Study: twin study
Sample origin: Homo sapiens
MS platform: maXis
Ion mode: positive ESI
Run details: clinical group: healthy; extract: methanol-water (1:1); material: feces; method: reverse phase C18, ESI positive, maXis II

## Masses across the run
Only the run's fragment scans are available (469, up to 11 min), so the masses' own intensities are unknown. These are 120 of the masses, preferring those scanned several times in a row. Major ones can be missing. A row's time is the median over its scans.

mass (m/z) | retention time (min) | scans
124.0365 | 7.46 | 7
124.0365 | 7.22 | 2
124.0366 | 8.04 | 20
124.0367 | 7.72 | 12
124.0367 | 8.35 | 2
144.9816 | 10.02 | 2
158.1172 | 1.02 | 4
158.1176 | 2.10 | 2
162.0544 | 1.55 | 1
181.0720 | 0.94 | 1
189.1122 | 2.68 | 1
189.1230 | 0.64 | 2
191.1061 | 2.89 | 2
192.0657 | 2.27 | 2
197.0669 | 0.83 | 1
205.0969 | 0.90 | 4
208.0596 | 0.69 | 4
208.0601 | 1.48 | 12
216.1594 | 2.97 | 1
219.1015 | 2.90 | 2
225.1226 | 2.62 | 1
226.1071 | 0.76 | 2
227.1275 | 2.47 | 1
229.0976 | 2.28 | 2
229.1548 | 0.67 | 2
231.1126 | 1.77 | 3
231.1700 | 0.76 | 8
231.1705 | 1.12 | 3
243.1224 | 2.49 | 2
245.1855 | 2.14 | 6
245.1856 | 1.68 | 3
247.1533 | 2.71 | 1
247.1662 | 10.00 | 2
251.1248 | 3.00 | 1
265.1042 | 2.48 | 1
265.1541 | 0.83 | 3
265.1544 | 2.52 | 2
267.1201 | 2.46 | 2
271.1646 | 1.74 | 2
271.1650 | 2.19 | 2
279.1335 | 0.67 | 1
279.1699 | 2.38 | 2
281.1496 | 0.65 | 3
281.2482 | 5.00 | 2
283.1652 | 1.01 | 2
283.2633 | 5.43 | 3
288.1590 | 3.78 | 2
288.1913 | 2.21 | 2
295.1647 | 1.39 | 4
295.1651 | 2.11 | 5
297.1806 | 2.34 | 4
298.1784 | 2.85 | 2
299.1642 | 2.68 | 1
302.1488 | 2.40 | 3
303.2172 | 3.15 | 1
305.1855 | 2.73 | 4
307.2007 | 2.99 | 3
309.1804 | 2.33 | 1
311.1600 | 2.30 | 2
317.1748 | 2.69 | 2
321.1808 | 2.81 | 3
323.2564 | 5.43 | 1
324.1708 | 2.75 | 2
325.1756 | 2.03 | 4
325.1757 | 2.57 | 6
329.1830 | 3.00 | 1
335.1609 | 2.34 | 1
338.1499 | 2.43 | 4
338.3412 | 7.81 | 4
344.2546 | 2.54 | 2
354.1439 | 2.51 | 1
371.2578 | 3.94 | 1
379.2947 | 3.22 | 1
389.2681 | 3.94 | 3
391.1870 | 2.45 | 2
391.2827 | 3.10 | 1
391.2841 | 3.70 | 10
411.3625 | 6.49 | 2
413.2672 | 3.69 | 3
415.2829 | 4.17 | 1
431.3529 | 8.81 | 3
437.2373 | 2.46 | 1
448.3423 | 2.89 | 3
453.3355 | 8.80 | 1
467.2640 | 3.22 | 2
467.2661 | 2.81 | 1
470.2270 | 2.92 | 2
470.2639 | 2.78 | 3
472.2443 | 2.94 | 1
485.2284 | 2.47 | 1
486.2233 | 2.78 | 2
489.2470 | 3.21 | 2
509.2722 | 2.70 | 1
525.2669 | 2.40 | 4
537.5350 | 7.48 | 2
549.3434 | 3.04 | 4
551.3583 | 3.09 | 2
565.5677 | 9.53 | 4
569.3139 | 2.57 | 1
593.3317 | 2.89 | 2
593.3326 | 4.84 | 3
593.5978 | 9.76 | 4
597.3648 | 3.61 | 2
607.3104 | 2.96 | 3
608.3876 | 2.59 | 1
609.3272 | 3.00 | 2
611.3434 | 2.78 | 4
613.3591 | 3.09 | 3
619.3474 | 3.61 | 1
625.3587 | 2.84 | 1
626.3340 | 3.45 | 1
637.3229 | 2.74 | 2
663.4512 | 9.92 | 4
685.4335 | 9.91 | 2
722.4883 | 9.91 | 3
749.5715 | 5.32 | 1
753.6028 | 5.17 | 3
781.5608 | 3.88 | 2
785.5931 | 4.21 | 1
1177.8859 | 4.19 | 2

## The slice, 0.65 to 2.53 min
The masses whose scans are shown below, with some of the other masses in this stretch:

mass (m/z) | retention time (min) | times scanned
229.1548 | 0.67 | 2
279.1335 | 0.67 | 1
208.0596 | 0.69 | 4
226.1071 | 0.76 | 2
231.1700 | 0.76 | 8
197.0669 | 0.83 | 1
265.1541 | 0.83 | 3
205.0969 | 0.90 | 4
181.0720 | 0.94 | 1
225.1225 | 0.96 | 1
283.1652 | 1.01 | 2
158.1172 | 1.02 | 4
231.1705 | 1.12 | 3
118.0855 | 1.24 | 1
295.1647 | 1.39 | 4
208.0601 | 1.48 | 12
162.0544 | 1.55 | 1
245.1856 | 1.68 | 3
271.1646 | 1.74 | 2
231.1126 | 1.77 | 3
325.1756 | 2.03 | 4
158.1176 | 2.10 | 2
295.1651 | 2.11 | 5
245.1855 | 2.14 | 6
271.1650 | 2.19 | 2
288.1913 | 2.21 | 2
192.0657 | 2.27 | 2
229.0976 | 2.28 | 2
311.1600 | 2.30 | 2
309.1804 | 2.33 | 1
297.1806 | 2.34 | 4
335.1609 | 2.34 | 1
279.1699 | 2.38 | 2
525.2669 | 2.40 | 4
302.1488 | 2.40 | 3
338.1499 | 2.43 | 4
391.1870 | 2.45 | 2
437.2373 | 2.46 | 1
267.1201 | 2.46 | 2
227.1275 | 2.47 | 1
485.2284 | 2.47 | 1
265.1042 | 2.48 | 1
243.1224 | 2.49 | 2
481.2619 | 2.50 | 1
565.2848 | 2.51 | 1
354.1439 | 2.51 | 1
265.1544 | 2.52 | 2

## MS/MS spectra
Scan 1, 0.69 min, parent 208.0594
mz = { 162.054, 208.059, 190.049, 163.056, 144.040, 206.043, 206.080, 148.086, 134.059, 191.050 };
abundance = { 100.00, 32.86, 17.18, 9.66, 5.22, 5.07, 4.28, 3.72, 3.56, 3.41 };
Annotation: Likely formula C10H9NO4 ([M+H]+, ion C10H10NO4+). This scan alone may not settle the call.
Peak formulas, by exact mass: 162.054 C9H8NO2+ loss of CH2O2 | 190.049 C10H8NO3+ loss of H2O | 208.059 C10H10NO4+ precursor

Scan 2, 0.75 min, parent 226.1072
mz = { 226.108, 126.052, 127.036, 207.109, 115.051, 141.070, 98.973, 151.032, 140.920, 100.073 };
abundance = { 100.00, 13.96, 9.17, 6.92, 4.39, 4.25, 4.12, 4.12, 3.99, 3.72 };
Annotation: Tentative composition C11H16NO4+. This scan alone may not settle the call.

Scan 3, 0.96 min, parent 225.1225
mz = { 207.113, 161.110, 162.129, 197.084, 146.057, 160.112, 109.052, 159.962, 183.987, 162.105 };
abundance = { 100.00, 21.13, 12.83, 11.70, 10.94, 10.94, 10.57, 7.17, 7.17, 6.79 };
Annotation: Likely formula C11H16N2O3 ([M+H]+, ion C11H17N2O3+).

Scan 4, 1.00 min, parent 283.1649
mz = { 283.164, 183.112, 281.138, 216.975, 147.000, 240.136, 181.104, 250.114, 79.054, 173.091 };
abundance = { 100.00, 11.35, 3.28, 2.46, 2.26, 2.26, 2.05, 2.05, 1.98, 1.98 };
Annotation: Small ions: 79.054 C6H7+. Formula: undetermined. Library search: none.

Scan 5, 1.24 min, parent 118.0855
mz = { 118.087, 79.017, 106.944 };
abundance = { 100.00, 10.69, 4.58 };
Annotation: Tentative composition C5H12NO2+. Another ion of the same compound would help confirm this.

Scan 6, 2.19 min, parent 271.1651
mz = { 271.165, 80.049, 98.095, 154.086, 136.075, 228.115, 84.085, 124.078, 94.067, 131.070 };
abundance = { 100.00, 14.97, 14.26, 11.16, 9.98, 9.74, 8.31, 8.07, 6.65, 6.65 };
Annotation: Tentative composition C13H23N2O4+. Another ion of the same compound would help confirm this.

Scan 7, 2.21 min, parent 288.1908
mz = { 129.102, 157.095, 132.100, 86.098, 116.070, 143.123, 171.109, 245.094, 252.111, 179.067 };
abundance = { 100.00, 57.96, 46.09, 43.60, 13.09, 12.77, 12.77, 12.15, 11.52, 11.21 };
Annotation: Tentative composition C13H26N3O4+. This scan alone may not settle the call.

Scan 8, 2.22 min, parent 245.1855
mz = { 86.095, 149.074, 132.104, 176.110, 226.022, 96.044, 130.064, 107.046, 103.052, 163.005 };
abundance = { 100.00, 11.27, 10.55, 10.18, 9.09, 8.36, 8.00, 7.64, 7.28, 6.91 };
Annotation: Likely formula C12H24N2O3 ([M+H]+, ion C12H25N2O3+). Some main peaks are unassigned, so the spectrum may be mixed.

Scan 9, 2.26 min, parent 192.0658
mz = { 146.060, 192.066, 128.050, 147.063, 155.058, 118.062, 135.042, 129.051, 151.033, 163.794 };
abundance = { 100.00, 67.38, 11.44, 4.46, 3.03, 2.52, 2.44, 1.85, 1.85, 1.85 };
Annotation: [M+H]+ of C10H9NO3, probably (2-oxo-2,3-dihydro-1H-indol-3-yl)acetic acid, O=C(O)CC1C(O)=Nc2ccccc21. Class: Indoles and derivatives. This scan alone may not settle the call.
Peak formulas, by exact mass: 146.060 C9H8NO+ loss of CH2O2 | 192.066 C10H10NO3+ precursor
Possible structures for C10H9NO3 [M+H]+ (probability): (2-oxo-2,3-dihydro-1H-indol-3-yl)acetic acid, O=C(O)CC1C(O)=Nc2ccccc21: 82% | something else: 18%

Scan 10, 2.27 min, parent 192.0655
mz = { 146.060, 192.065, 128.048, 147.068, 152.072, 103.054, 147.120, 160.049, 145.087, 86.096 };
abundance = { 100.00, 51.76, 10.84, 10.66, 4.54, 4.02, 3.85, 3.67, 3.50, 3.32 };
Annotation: [M+H]+ of C10H9NO3, probably (2-oxo-2,3-dihydro-1H-indol-3-yl)acetic acid, O=C(O)CC1C(O)=Nc2ccccc21.
Peak formulas, by exact mass: 103.054 C8H7+ loss of C2H3NO3 | 128.048 C9H6N+ loss of CH2O2 + H2O | 146.060 C9H8NO+ loss of CH2O2 | 147.068 C9H9NO+• | 192.065 C10H10NO3+ precursor
Possible structures for C10H9NO3 [M+H]+ (probability): (2-oxo-2,3-dihydro-1H-indol-3-yl)acetic acid, O=C(O)CC1C(O)=Nc2ccccc21: 84% | something else: 16%

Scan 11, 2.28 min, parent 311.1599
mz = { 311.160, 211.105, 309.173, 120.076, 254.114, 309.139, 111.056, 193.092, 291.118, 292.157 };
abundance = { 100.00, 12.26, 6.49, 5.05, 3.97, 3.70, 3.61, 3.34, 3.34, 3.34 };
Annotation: Small ions: 111.056 C5H7N2O+. Formula: undetermined. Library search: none.

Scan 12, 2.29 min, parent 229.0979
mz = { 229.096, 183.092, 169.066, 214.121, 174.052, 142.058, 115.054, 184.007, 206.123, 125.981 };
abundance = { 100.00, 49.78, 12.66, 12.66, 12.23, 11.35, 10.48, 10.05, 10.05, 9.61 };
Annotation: The ion is C13H13N2O2+. This scan alone may not settle the call.

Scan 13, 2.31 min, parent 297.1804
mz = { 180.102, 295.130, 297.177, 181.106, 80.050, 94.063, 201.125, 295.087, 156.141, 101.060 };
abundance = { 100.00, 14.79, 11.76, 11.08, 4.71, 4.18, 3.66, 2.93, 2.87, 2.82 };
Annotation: Likely formula C15H24N2O4 ([M+H]+, ion C15H25N2O4+). This scan alone may not settle the call.
Peak formulas, by exact mass: 180.102 C10H14NO2+ | 297.177 C15H25N2O4+ precursor
Possible structures for C15H21NO4 [M+NH4]+ (probability): COC(=O)C(Cc1ccccc1)NC(=O)OC(C)(C)C: 16% | something else: 84%

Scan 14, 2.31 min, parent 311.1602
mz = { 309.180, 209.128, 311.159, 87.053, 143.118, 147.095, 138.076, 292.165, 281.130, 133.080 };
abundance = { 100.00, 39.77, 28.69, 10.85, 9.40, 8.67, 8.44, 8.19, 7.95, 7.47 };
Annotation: Small ions: 143.118 C7H15N2O+. Formula: undetermined. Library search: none.

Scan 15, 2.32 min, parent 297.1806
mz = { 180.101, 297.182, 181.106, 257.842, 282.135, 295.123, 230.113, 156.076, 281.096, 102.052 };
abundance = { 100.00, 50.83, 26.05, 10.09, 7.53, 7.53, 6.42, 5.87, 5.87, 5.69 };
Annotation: Tentative formulas, best first: C15H25N2O4+ 0.10. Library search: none.

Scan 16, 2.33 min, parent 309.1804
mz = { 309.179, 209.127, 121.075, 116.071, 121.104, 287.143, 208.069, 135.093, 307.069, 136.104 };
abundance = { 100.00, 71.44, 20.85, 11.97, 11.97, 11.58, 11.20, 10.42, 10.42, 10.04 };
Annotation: Likely formula C16H24N2O4 ([M+H]+, ion C16H25N2O4+).

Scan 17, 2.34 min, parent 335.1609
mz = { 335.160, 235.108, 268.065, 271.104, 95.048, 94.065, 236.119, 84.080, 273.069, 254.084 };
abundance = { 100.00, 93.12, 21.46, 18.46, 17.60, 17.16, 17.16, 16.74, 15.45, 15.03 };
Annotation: Tentative composition C17H23N2O5+. This scan alone may not settle the call.

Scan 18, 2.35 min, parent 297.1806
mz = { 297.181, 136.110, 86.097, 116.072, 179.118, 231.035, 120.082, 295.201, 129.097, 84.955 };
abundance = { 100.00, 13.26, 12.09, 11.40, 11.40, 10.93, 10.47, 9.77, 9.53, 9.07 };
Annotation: Tentative composition C15H25N2O4+. This scan alone may not settle the call.

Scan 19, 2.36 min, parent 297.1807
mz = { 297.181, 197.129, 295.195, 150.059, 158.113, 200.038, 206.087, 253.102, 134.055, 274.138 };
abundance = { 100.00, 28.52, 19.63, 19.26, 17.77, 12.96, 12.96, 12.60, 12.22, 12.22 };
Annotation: Tentative composition C15H25N2O4+. This scan alone may not settle the call.

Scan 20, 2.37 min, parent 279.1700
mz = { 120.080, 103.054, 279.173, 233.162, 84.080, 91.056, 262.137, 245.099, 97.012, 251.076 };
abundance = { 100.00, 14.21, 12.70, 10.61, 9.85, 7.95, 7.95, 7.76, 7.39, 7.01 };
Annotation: [M+H]+ of C15H22N2O3; a weak lead is Phenylalanylisoleucine, CCC(C)C(NC(=O)C(N)Cc1ccccc1)C(=O)O or something close to it. Class: Carboxylic acids and derivatives.
Peak formulas, by exact mass: 84.080 C5H10N+ | 103.054 C8H7+ | 120.080 C8H10N+
Possible structures for C15H22N2O3 [M+H]+ (probability): Phenylalanylisoleucine, CCC(C)C(NC(=O)C(N)Cc1ccccc1)C(=O)O: 14% | H-Phe-Leu-OH, CC(C)CC(NC(=O)C(N)Cc1ccccc1)C(=O)O: 4% | something else: 82%

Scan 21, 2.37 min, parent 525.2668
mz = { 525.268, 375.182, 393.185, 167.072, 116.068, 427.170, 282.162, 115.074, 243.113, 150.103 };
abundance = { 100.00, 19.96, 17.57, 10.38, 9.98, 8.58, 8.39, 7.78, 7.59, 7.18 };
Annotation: Formula: undetermined. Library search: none.

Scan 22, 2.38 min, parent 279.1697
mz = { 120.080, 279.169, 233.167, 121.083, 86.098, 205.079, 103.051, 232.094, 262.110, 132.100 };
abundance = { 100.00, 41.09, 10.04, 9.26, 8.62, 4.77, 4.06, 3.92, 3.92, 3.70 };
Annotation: Likely formula C15H22N2O3 ([M+H]+, ion C15H23N2O3+). This scan alone may not settle the call.
Peak formulas, by exact mass: 103.051 C3H7N2O2+ | 120.080 C8H10N+ | 279.169 C15H23N2O3+ precursor
Possible structures for C15H22N2O3 [M+H]+ (probability): Phenylalanylisoleucine, CCC(C)C(NC(=O)C(N)Cc1ccccc1)C(=O)O: 14% | H-Phe-Leu-OH, CC(C)CC(NC(=O)C(N)Cc1ccccc1)C(=O)O: 5% | something else: 81%

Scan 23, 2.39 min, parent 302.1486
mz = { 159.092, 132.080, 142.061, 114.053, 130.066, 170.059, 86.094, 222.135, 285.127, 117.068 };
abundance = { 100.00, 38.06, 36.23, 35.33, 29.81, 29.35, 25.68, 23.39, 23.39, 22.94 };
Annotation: The ion is C16H20N3O3+. This scan alone may not settle the call.

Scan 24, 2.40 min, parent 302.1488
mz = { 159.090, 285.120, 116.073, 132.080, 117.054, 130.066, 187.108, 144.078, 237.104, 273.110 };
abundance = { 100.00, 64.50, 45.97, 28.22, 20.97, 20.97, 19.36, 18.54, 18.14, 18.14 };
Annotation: trp-pro, NC(Cc1c[nH]c2ccccc12)C(=O)N1CCCC1C(=O)O or a close isomer (C16H19N3O3, [M+H]+).

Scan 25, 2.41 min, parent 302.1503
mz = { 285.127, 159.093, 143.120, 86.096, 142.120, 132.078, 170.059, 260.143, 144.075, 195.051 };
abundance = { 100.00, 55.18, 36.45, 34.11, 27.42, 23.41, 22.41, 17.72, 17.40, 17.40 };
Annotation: Small ions: 86.096 C5H12N+. Formula: undetermined. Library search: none.

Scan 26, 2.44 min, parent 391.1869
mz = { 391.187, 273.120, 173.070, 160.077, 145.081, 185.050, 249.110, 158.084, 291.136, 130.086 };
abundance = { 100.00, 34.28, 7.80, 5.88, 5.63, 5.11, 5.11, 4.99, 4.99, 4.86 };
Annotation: Formula: undetermined. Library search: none.

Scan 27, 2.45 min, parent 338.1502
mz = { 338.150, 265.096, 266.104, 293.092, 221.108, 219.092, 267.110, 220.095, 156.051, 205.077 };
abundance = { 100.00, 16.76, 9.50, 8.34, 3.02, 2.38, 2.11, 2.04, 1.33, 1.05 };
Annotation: [M+H]+ of C19H19N3O3, probably Zolpidem carboxylic acid, Cc1ccc2nc(-c3ccc(C(=O)O)cc3)c(CC(=O)N(C)C)n2c1. Class: Azoles.
Peak formulas, by exact mass: 219.092 C15H11N2+ | 220.095 C12H14NO3+ | 221.108 C15H13N2+ | 265.096 C16H13N2O2+ (*Cc1c(-c2ccc(C(=O)O)cc2)nc2ccc(C)cn12) | 266.104 C16H14N2O2+• | 293.092 C17H13N2O3+ loss of C2H7N | 338.150 C19H20N3O3+ precursor
Possible structures for C19H19N3O3 [M+H]+ (probability): Zolpidem carboxylic acid, Cc1ccc2nc(-c3ccc(C(=O)O)cc3)c(CC(=O)N(C)C)n2c1: 82% | Cc1ccc(-c2nc3ccc(C(=O)O)cn3c2CC(=O)N(C)C)cc1: 9% | something else: 9%

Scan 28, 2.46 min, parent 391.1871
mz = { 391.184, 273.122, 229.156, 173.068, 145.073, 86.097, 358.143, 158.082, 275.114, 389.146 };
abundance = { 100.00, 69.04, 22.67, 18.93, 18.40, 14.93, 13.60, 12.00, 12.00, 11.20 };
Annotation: Small ions: 86.097 C5H12N+. Formula: undetermined. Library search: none.

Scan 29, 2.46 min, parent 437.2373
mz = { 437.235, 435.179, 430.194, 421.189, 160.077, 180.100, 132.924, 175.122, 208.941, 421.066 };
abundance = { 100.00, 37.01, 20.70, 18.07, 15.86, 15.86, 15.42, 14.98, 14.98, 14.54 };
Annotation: Tentative composition C18H38NaO10+. Another ion of the same compound would help confirm this. Some main peaks are unassigned, so the spectrum may be mixed.

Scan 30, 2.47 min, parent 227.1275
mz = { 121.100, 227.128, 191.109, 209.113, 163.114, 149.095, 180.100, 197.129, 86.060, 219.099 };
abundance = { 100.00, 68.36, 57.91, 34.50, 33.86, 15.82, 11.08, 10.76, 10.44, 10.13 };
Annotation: The ion is C12H19O4+.

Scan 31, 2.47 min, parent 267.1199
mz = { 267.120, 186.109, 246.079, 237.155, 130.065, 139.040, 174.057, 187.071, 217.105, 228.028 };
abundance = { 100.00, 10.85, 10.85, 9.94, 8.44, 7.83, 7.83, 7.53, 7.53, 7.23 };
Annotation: The ion is C12H20NaO5+. Another ion of the same compound would help confirm this.

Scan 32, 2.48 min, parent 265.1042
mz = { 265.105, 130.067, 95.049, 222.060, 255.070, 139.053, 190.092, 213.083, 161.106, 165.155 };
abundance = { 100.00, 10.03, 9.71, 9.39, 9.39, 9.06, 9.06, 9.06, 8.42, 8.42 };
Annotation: Tentative composition C12H18NaO5+. Another ion of the same compound would help confirm this.

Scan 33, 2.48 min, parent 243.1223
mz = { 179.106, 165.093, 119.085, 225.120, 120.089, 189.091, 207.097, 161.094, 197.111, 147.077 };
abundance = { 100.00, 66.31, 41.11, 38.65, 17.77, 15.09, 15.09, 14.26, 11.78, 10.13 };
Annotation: The ion is C12H19O5+. This scan alone may not settle the call.

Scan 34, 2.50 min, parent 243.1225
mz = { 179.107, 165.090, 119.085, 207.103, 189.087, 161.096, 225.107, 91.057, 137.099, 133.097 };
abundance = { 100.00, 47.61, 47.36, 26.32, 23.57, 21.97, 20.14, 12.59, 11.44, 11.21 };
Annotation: Likely formula C12H18O5 ([M+H]+, ion C12H19O5+). This scan alone may not settle the call.
Peak formulas, by exact mass: 119.085 C9H11+ | 161.096 C11H13O+ | 165.090 C10H13O2+ loss of C2H6O3 | 179.107 C11H15O2+ loss of CH2O2 + H2O
Possible structures for C12H18O5 [M+H]+ (probability): O=C(O)CCC12CCCCC1(O)OC(=O)CC2: 11% | O=C(O)CCC1(CCC(=O)O)CCCCC1=O: 3% | something else: 86%

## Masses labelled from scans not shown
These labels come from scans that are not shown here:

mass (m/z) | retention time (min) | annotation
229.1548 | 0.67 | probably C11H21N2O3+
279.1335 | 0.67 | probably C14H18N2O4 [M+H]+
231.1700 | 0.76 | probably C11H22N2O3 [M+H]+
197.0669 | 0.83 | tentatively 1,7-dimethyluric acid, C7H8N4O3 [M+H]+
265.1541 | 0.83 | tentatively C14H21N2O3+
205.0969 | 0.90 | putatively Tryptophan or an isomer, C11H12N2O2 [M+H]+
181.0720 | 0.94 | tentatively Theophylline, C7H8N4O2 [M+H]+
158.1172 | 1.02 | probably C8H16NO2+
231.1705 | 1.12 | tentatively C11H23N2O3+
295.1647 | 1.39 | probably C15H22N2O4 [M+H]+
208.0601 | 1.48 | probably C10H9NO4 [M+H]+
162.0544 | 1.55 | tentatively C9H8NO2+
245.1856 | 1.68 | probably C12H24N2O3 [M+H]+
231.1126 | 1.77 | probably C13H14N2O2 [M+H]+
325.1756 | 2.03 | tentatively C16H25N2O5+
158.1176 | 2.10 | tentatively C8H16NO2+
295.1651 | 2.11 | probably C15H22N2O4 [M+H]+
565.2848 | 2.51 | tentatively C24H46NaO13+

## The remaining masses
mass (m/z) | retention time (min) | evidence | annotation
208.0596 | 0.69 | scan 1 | probably C10H9NO4 [M+H]+
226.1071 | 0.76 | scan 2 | tentatively C11H16NO4+
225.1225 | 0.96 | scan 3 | probably C11H16N2O3 [M+H]+
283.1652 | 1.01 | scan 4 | unlabelled
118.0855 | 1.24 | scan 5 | tentatively C5H12NO2+
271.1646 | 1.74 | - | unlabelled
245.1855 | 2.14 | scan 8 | probably C12H24N2O3 [M+H]+ (the spectrum may be mixed)
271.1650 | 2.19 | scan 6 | tentatively C13H23N2O4+
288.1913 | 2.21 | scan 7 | tentatively C13H26N3O4+
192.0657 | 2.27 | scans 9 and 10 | likely (2-oxo-2,3-dihydro-1H-indol-3-yl)acetic acid, C10H9NO3 [M+H]+
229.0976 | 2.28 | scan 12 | probably C13H13N2O2+
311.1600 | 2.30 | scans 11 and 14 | unlabelled
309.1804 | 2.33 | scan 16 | probably C16H24N2O4 [M+H]+
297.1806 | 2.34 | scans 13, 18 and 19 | probably C15H24N2O4 [M+H]+
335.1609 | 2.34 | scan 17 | tentatively C17H23N2O5+
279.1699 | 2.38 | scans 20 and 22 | tentatively Phenylalanylisoleucine or an isomer, C15H22N2O3 [M+H]+
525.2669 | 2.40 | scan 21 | unlabelled
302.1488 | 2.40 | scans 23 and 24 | likely trp-pro or an isomer, C16H19N3O3 [M+H]+
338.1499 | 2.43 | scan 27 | likely Zolpidem carboxylic acid, C19H19N3O3 [M+H]+
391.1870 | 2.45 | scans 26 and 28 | unlabelled
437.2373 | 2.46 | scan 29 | tentatively C18H38NaO10+ (the spectrum may be mixed)
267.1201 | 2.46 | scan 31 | probably C12H20NaO5+
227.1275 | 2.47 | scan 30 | probably C12H19O4+
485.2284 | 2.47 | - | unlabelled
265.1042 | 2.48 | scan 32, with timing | probably [M+Na]+ of the molecule that gives 243.1224 (C12H18O5)
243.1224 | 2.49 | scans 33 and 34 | probably C12H18O5 [M+H]+
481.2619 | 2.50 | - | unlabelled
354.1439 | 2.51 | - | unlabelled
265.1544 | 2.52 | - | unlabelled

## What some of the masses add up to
- At 2.49 min, 2 masses probably come from one molecule, C12H18O5: 243.1224 [M+H]+ and 265.1042 [M+Na]+.